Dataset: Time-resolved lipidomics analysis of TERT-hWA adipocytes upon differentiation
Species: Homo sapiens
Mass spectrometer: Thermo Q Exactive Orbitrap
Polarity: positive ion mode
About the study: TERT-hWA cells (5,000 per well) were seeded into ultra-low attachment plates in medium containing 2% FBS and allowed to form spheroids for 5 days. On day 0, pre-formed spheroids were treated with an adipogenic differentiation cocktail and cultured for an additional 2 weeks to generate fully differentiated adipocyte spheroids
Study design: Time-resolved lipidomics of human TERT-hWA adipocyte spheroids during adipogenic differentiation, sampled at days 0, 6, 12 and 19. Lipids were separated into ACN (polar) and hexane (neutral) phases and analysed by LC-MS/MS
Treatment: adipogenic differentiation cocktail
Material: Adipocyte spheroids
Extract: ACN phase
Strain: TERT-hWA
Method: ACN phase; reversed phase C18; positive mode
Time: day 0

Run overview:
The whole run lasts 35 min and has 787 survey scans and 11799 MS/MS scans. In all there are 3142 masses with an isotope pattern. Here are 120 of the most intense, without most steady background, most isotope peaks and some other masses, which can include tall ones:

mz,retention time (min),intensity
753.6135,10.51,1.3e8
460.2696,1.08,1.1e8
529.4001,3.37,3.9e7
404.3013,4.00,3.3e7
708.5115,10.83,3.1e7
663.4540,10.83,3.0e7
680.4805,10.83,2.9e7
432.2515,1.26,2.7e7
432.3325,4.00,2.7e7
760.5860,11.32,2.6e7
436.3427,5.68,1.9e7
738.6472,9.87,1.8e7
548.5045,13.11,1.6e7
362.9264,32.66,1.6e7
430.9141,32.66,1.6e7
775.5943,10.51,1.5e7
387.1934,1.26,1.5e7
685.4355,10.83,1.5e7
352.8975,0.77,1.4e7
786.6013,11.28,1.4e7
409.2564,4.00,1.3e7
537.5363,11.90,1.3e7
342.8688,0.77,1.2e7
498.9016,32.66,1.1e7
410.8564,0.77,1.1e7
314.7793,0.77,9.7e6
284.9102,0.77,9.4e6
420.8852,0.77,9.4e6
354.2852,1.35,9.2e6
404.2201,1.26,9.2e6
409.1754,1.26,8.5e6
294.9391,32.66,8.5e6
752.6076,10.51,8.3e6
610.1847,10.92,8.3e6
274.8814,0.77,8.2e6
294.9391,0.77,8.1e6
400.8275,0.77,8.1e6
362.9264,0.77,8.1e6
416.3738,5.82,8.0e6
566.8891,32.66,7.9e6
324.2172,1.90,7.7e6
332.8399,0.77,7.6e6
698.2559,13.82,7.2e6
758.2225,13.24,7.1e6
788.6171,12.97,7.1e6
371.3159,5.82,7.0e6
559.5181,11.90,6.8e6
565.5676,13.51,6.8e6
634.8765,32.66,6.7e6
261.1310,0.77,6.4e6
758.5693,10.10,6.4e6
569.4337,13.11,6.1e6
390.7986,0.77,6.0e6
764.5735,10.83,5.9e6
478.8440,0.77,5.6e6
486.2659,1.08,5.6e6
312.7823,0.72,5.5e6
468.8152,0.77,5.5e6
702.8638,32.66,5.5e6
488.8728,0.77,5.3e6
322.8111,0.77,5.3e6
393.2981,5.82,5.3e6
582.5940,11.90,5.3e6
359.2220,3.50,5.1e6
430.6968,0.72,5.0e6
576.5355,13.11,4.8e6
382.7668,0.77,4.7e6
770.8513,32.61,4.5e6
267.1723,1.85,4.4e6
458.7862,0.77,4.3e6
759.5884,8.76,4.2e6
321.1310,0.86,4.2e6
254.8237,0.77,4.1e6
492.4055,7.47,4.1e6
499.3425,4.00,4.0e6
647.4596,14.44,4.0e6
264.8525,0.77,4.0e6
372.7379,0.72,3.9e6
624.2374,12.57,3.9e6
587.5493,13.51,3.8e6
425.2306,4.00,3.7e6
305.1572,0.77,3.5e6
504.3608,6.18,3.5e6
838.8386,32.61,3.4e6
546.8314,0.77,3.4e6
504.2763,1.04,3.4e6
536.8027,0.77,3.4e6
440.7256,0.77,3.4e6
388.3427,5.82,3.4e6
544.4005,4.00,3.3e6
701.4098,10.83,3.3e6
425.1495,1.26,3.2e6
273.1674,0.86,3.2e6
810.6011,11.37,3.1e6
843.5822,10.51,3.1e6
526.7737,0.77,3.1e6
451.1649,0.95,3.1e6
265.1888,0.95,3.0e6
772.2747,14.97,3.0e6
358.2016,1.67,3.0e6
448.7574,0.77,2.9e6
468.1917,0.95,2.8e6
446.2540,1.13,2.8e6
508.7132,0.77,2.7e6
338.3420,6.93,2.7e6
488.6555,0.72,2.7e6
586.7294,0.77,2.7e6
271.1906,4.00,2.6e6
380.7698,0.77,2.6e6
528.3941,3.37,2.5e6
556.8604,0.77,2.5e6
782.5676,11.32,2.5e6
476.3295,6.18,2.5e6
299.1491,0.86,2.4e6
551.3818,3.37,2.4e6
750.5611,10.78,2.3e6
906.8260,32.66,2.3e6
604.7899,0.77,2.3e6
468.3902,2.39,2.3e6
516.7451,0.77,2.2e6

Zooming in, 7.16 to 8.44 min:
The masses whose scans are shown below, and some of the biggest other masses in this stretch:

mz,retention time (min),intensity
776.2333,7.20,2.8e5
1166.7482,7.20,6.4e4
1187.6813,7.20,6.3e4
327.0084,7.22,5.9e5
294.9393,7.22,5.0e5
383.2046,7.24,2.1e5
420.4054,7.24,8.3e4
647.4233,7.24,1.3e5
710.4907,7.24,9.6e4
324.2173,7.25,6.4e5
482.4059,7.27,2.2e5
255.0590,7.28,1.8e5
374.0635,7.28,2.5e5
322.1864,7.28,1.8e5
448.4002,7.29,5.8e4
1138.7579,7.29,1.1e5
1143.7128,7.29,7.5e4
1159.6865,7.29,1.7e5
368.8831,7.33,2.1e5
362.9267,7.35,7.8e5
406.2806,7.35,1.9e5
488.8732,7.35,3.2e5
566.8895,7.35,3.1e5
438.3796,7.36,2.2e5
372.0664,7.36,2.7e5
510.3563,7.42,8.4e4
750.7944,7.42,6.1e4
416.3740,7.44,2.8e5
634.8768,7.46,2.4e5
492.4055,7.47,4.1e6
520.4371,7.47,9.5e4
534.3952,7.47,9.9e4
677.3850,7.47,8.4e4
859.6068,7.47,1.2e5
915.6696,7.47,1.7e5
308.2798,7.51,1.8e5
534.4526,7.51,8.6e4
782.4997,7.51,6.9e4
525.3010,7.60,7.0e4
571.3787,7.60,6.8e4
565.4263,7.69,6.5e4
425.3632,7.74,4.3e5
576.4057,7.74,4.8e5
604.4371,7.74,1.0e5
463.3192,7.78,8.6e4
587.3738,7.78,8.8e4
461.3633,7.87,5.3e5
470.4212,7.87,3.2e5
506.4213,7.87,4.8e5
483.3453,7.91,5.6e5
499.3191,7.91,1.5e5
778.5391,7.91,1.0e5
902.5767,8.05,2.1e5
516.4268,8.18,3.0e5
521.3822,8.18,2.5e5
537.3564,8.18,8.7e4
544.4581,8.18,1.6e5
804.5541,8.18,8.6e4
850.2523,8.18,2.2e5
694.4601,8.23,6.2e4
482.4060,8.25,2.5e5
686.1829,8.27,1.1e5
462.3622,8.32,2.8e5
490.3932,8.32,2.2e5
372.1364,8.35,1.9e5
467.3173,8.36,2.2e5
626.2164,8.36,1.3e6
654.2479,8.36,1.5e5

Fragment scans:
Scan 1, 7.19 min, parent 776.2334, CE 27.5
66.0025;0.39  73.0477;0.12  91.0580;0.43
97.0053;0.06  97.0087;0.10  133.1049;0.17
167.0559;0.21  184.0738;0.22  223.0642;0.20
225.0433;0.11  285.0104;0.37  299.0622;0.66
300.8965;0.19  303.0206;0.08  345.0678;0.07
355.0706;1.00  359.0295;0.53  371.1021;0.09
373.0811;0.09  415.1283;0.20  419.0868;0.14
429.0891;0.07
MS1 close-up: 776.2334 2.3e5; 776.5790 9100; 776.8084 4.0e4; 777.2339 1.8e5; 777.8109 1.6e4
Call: Reads as siloxane background ion.

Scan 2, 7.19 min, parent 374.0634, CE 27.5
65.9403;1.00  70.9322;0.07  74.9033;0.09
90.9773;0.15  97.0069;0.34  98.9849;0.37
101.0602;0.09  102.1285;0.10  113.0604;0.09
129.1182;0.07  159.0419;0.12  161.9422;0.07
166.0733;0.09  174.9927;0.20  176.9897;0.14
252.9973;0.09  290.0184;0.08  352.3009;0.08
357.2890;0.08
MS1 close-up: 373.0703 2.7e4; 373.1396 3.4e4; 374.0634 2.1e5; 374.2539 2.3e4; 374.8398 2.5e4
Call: Reads as inorganic or metal-containing ion. A better scan would help confirm this.

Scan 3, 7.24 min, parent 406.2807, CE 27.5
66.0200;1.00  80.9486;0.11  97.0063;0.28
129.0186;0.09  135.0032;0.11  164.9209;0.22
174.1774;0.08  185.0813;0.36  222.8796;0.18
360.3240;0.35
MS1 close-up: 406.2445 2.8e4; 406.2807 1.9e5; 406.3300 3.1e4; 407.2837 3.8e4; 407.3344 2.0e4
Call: Tentative composition C20H40NO7+. The call may need more than this one scan.

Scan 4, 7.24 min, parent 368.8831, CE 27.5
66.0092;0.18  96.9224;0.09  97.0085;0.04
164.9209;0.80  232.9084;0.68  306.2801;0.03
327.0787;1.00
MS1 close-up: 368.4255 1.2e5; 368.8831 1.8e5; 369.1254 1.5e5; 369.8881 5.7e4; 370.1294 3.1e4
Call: Reads as inorganic or metal-containing ion. The spectrum may be mixed.

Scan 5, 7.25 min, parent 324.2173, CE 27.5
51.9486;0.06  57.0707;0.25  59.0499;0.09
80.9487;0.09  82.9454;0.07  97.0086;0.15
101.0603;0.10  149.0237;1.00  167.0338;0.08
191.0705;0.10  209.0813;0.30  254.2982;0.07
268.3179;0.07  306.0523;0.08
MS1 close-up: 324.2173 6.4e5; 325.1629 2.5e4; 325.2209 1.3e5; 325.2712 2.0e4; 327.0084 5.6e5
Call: Likely formula C18H26O4 ([M+NH4]+, ion C18H30NO4+). Class: Benzene and substituted derivatives.
Candidates for C18H26O4 [M+NH4]+, with the chance of each:
  2-O-heptyl 1-O-propyl benzene-1,2-dicarboxylate, CCCCCCCOC(=O)c1ccccc1C(=O)OCCC (16%)
  CCCOC(=O)c1ccccc1C(=O)OC(C(C)C)C(C)C (6%)
  4-O-heptyl 1-O-propyl benzene-1,4-dicarboxylate, CCCCCCCOC(=O)c1ccc(C(=O)OCCC)cc1 (5%)
  3-O-heptyl 1-O-propyl benzene-1,3-dicarboxylate, CCCCCCCOC(=O)c1cccc(C(=O)OCCC)c1 (3%)
  not listed (70%)

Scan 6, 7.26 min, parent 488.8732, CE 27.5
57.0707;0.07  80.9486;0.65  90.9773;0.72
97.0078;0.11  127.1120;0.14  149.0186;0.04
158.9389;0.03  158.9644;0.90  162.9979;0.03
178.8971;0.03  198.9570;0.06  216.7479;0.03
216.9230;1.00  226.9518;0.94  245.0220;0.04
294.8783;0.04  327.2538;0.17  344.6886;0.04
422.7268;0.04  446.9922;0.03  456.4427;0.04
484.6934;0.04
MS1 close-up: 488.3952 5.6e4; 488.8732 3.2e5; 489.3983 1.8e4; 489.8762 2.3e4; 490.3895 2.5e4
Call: Reads as inorganic or metal-containing ion.

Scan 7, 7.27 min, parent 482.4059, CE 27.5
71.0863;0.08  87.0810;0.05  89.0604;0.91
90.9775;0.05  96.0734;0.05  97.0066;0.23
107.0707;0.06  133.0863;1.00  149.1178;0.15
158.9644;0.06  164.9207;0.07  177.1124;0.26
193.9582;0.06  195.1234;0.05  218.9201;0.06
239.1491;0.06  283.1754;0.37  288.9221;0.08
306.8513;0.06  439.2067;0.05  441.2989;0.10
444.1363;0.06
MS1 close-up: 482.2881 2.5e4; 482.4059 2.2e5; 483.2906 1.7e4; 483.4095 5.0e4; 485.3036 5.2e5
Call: Peaks explained: 283.1754 C12H27O7+, 149.1178 C7H17O3+, 71.0863 C5H11+. Likely formula C25H52O7 ([M+NH4]+, ion C25H56NO7+). Class: Organooxygen compounds.
Candidates for C25H52O7 [M+NH4]+, with the chance of each:
  CCCCCCCCCCCCCOCCOCCOCCOCCOCCOCCO (27%)
  CCCCCCCCCCCC(C)OCCOCCOCCOCCOCCOCCO (in silico) (8%)
  not listed (65%)

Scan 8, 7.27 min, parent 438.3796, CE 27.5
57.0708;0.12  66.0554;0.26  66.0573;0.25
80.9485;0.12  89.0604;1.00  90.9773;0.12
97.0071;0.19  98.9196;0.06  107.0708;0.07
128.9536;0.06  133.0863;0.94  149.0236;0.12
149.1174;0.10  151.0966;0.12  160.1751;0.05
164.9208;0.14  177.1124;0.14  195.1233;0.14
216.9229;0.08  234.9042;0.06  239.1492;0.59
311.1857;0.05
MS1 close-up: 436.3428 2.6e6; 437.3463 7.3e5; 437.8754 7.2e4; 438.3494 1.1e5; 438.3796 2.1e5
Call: Likely formula C23H48O6 ([M+NH4]+, ion C23H52NO6+).
Candidates for C23H48O6 [M+NH4]+, with the chance of each:
  2-[2-[2-[2-(2-tridecoxyethoxy)ethoxy]ethoxy]ethoxy]ethanol, CCCCCCCCCCCCCOCCOCCOCCOCCOCCO (20%)
  CCCCCCCCCCCC(C)OCCOCCOCCOCCOCCO (in silico) (8%)
  not listed (72%)

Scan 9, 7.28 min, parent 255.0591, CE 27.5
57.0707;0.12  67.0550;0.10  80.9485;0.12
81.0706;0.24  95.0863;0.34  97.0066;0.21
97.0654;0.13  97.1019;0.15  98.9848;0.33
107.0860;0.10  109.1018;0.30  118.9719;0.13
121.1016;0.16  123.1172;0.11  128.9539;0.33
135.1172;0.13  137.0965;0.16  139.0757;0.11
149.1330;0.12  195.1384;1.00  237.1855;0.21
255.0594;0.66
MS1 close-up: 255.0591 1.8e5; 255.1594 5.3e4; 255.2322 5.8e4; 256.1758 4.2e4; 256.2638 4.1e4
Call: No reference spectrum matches. Formula: undetermined.

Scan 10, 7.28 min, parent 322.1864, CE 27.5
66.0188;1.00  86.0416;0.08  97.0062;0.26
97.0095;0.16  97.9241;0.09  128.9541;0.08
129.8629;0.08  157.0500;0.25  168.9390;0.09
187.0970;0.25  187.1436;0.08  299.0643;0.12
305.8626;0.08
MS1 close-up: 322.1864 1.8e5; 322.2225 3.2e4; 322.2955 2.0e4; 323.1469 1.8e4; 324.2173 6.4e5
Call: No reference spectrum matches. Tentative formulas, best first: C14H28NO7+ 0.22.

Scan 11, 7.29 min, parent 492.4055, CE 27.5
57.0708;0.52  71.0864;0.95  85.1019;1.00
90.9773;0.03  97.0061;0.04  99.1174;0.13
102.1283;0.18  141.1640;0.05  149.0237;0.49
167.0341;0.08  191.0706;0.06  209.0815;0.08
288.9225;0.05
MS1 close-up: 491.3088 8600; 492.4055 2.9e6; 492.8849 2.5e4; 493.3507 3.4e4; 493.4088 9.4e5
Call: Assigned ions: 167.0341 C8H7O4+, 149.0237 C8H5O3+, 99.1174 C7H15+, 85.1019 C6H13+, 71.0864 C5H11+, 57.0708 C4H9+. Likely formula C30H50O4 ([M+NH4]+, ion C30H54NO4+).

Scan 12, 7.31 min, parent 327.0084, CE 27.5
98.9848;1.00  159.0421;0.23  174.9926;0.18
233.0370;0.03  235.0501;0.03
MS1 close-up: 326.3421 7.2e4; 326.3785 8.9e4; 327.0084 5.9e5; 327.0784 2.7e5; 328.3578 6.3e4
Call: Tentative composition C9H19Cl3O4P+.

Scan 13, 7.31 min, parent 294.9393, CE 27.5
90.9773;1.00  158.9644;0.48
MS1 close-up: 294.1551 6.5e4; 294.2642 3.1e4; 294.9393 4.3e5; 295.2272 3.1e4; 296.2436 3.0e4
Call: Reads as salt cluster ion.

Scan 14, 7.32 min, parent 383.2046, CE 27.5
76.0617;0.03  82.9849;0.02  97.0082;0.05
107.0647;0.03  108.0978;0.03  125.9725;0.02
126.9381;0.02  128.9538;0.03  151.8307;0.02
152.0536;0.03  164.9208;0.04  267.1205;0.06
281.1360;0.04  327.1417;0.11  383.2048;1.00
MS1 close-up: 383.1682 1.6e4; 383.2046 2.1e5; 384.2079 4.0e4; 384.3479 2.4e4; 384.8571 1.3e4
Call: Composition C18H32NaO7+; not identified further. A better scan would help confirm this.

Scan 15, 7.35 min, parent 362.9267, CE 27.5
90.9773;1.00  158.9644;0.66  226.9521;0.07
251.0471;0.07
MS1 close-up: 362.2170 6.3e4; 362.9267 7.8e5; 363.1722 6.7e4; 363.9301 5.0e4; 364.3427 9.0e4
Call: Reads as salt cluster ion.

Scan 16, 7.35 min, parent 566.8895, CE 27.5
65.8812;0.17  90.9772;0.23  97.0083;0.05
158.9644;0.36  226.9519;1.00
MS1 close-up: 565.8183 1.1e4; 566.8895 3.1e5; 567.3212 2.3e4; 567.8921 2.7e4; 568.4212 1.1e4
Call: Reads as salt cluster ion.

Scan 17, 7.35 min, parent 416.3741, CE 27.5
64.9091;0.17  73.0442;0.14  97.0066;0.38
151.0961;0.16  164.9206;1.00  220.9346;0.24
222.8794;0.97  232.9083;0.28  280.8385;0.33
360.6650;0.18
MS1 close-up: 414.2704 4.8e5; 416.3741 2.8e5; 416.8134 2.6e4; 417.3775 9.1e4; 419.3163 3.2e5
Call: Tentative composition C24H50NO4+. A better scan would help confirm this. Much of the strong signal is not assigned to this ion.

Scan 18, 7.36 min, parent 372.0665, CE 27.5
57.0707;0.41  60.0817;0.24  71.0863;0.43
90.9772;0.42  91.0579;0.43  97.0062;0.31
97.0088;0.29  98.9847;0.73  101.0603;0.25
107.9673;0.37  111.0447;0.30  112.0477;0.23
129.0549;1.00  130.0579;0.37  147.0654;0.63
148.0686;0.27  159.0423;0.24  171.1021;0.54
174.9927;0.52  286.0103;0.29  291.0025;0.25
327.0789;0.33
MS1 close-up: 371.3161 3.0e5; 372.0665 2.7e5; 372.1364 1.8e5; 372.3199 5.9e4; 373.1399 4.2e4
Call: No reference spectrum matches. Tentative formulas, best first: C16H19ClNO5S+ 0.20; C15H19NO6PS+ 0.13. Low-mass fragments fit 171.1021 C9H15O3+, 147.0654 C6H11O4+, 129.0549 C6H9O3+, 111.0447 C6H7O2+, 101.0603 C5H9O2+. The spectrum may be mixed.

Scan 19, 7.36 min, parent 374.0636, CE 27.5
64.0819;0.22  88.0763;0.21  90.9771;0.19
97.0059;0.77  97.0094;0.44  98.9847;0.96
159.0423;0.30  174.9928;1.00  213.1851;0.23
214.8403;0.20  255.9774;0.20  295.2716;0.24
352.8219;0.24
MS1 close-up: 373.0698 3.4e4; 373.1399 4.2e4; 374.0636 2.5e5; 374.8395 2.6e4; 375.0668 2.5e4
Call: Reads as inorganic or metal-containing ion. A better scan would help confirm this.

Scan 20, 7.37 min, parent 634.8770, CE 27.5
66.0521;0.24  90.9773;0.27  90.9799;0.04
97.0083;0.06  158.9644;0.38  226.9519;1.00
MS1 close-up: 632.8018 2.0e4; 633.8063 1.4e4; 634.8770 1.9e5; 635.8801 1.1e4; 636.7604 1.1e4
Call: Reads as salt cluster ion.

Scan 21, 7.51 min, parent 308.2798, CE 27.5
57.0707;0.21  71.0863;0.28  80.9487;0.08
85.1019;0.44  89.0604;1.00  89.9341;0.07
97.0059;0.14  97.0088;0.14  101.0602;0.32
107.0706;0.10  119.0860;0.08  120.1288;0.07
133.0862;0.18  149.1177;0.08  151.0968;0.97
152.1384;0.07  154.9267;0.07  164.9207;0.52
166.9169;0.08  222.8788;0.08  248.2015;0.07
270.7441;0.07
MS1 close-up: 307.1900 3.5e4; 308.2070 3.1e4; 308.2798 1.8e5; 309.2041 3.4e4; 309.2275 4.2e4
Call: Likely formula C16H34O4 ([M+NH4]+, ion C16H38NO4+). Class: Organooxygen compounds.
Candidates for C16H34O4 [M+NH4]+, with the chance of each:
  2-[2-(2-decoxyethoxy)ethoxy]ethanol, CCCCCCCCCCOCCOCCOCCO (22%)
  2-[2-(2-decan-2-yloxyethoxy)ethoxy]ethanol, CCCCCCCCC(C)OCCOCCOCCO (16%)
  2-[2-[2-(3-methylnonoxy)ethoxy]ethoxy]ethanol, CCCCCCC(C)CCOCCOCCOCCO (3%)
  2-[2-(2-decan-3-yloxyethoxy)ethoxy]ethanol, CCCCCCCC(CC)OCCOCCOCCO (3%)
  not listed (56%)

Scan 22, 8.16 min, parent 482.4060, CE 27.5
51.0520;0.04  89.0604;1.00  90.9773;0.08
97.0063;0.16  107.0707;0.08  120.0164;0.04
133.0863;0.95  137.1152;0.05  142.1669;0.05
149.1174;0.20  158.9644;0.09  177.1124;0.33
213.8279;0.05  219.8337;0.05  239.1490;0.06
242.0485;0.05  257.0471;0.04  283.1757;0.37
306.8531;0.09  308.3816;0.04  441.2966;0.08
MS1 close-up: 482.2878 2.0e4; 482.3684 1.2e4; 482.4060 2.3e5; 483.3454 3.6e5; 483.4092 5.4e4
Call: Assigned product ions: 283.1757 C12H27O7+, 239.1490 C10H23O6+, 149.1174 C7H17O3+, 107.0707 C4H11O3+. Likely formula C25H52O7 ([M+NH4]+, ion C25H56NO7+). Class: Organooxygen compounds.
Candidates for C25H52O7 [M+NH4]+, with the chance of each:
  CCCCCCCCCCCCCOCCOCCOCCOCCOCCOCCO (27%)
  CCCCCCCCCCCC(C)OCCOCCOCCOCCOCCOCCO (in silico) (8%)
  not listed (65%)

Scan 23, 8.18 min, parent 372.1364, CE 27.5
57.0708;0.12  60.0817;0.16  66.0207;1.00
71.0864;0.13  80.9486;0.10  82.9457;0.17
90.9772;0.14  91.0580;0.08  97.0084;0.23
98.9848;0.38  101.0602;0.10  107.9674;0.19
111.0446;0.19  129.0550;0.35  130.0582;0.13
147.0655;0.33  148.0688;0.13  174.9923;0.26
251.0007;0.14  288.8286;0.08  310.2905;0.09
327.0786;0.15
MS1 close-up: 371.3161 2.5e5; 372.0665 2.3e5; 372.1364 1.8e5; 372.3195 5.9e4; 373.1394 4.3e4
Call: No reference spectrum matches. Formula: undetermined. Low-mass fragments fit 147.0655 C6H11O4+, 129.0550 C6H9O3+, 111.0446 C6H7O2+, 101.0602 C5H9O2+. The spectrum may be mixed.

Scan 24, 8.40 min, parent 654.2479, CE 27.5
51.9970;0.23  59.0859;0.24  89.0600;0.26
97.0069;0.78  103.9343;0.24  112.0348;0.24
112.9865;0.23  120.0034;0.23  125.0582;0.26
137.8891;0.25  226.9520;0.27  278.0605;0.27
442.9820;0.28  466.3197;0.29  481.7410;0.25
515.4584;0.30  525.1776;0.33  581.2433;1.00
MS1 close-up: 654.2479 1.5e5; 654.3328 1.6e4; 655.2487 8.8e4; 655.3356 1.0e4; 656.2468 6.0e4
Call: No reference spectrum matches. Formula: undetermined. Low-mass fragments fit 89.0600 C4H9O2+, 59.0859 C4H11+.

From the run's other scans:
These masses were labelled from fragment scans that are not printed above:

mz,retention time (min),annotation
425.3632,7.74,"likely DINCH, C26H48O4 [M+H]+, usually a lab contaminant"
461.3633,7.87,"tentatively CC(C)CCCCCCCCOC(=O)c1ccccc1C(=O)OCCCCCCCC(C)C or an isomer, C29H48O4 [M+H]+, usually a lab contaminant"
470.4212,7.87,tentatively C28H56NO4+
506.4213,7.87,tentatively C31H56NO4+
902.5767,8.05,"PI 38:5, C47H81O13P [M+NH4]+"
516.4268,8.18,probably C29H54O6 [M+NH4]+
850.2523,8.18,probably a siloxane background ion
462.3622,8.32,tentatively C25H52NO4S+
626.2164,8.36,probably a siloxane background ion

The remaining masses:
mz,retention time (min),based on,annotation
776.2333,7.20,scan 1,probably a siloxane background ion
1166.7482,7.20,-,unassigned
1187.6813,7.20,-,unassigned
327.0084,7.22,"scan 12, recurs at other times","tentatively C9H19Cl3O4P+ (perhaps background, or a peak's tail)"
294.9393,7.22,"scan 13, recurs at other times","probably a salt cluster ion (perhaps background, or a peak's tail)"
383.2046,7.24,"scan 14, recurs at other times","probably C18H32NaO7+ (perhaps background, or a peak's tail)"
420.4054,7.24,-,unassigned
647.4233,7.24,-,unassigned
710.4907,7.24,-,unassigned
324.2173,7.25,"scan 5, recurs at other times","probably C18H26O4 [M+NH4]+ (perhaps background, or a peak's tail)"
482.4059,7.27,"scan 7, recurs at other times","probably C25H52O7 [M+NH4]+ (perhaps background, or a peak's tail)"
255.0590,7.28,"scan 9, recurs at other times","unassigned (perhaps background, or a peak's tail)"
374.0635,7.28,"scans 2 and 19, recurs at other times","probably an inorganic or metal-containing ion (perhaps background, or a peak's tail)"
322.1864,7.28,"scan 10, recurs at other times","unassigned (perhaps background, or a peak's tail)"
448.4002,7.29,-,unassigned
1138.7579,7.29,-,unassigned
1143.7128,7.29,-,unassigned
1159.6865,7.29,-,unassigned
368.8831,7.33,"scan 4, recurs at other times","probably an inorganic or metal-containing ion (perhaps background, or a peak's tail)"
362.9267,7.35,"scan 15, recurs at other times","probably a salt cluster ion (perhaps background, or a peak's tail)"
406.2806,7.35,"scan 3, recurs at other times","tentatively C20H40NO7+ (perhaps background, or a peak's tail)"
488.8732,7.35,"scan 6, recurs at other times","probably an inorganic or metal-containing ion (perhaps background, or a peak's tail)"
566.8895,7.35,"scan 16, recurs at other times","probably a salt cluster ion (perhaps background, or a peak's tail)"
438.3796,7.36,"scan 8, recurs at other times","probably C23H48O6 [M+NH4]+ (perhaps background, or a peak's tail)"
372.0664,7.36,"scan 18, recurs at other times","unassigned (perhaps background, or a peak's tail)"
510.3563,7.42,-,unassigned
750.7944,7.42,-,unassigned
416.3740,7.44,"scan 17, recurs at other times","tentatively C24H50NO4+ (the spectrum may be mixed) (perhaps background, or a peak's tail)"
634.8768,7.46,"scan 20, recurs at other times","probably a salt cluster ion (perhaps background, or a peak's tail)"
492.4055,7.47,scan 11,probably C30H50O4 [M+NH4]+
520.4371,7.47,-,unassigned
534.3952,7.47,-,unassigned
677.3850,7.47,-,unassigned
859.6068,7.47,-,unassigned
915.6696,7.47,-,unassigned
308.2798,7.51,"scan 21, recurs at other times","probably C16H34O4 [M+NH4]+ (perhaps background, or a peak's tail)"
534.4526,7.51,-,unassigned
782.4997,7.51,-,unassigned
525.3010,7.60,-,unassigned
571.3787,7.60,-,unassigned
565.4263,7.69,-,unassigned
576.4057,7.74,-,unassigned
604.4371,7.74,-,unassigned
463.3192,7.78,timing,"probably [M+K]+ of the molecule that gives 425.3632 (likely DINCH), usually a lab contaminant"
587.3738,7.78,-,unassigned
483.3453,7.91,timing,"probably [M+Na]+ of the molecule that gives 461.3633 (C29H48O4), usually a lab contaminant"
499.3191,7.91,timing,"probably [M+K]+ of the molecule that gives 461.3633 (C29H48O4), usually a lab contaminant"
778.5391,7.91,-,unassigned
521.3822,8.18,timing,probably [M+Na]+ of the molecule that gives 516.4268 (C29H54O6)
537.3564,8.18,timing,probably [M+K]+ of the molecule that gives 516.4268 (C29H54O6)
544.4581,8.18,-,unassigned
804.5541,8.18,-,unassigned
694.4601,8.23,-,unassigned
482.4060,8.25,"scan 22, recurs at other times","probably C25H52O7 [M+NH4]+ (perhaps background, or a peak's tail)"
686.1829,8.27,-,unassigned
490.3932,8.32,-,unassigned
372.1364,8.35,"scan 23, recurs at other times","unassigned (perhaps background, or a peak's tail)"
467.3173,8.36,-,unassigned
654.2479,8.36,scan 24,unassigned

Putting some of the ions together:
- At 7.74 min, 2 masses probably come from one molecule, likely DINCH (C26H48O4), usually a lab contaminant: 425.3632 [M+H]+ and 463.3192 [M+K]+.
- At 7.87 min, 3 masses probably come from one molecule, tentatively CC(C)CCCCCCCCOC(=O)c1ccccc1C(=O)OCCCCCCCC(C)C or an isomer (C29H48O4), usually a lab contaminant: 461.3633 [M+H]+, 483.3453 [M+Na]+ and 499.3191 [M+K]+.
- At 8.18 min, 3 masses probably come from one molecule, C29H54O6: 516.4268 [M+NH4]+, 521.3822 [M+Na]+ and 537.3564 [M+K]+.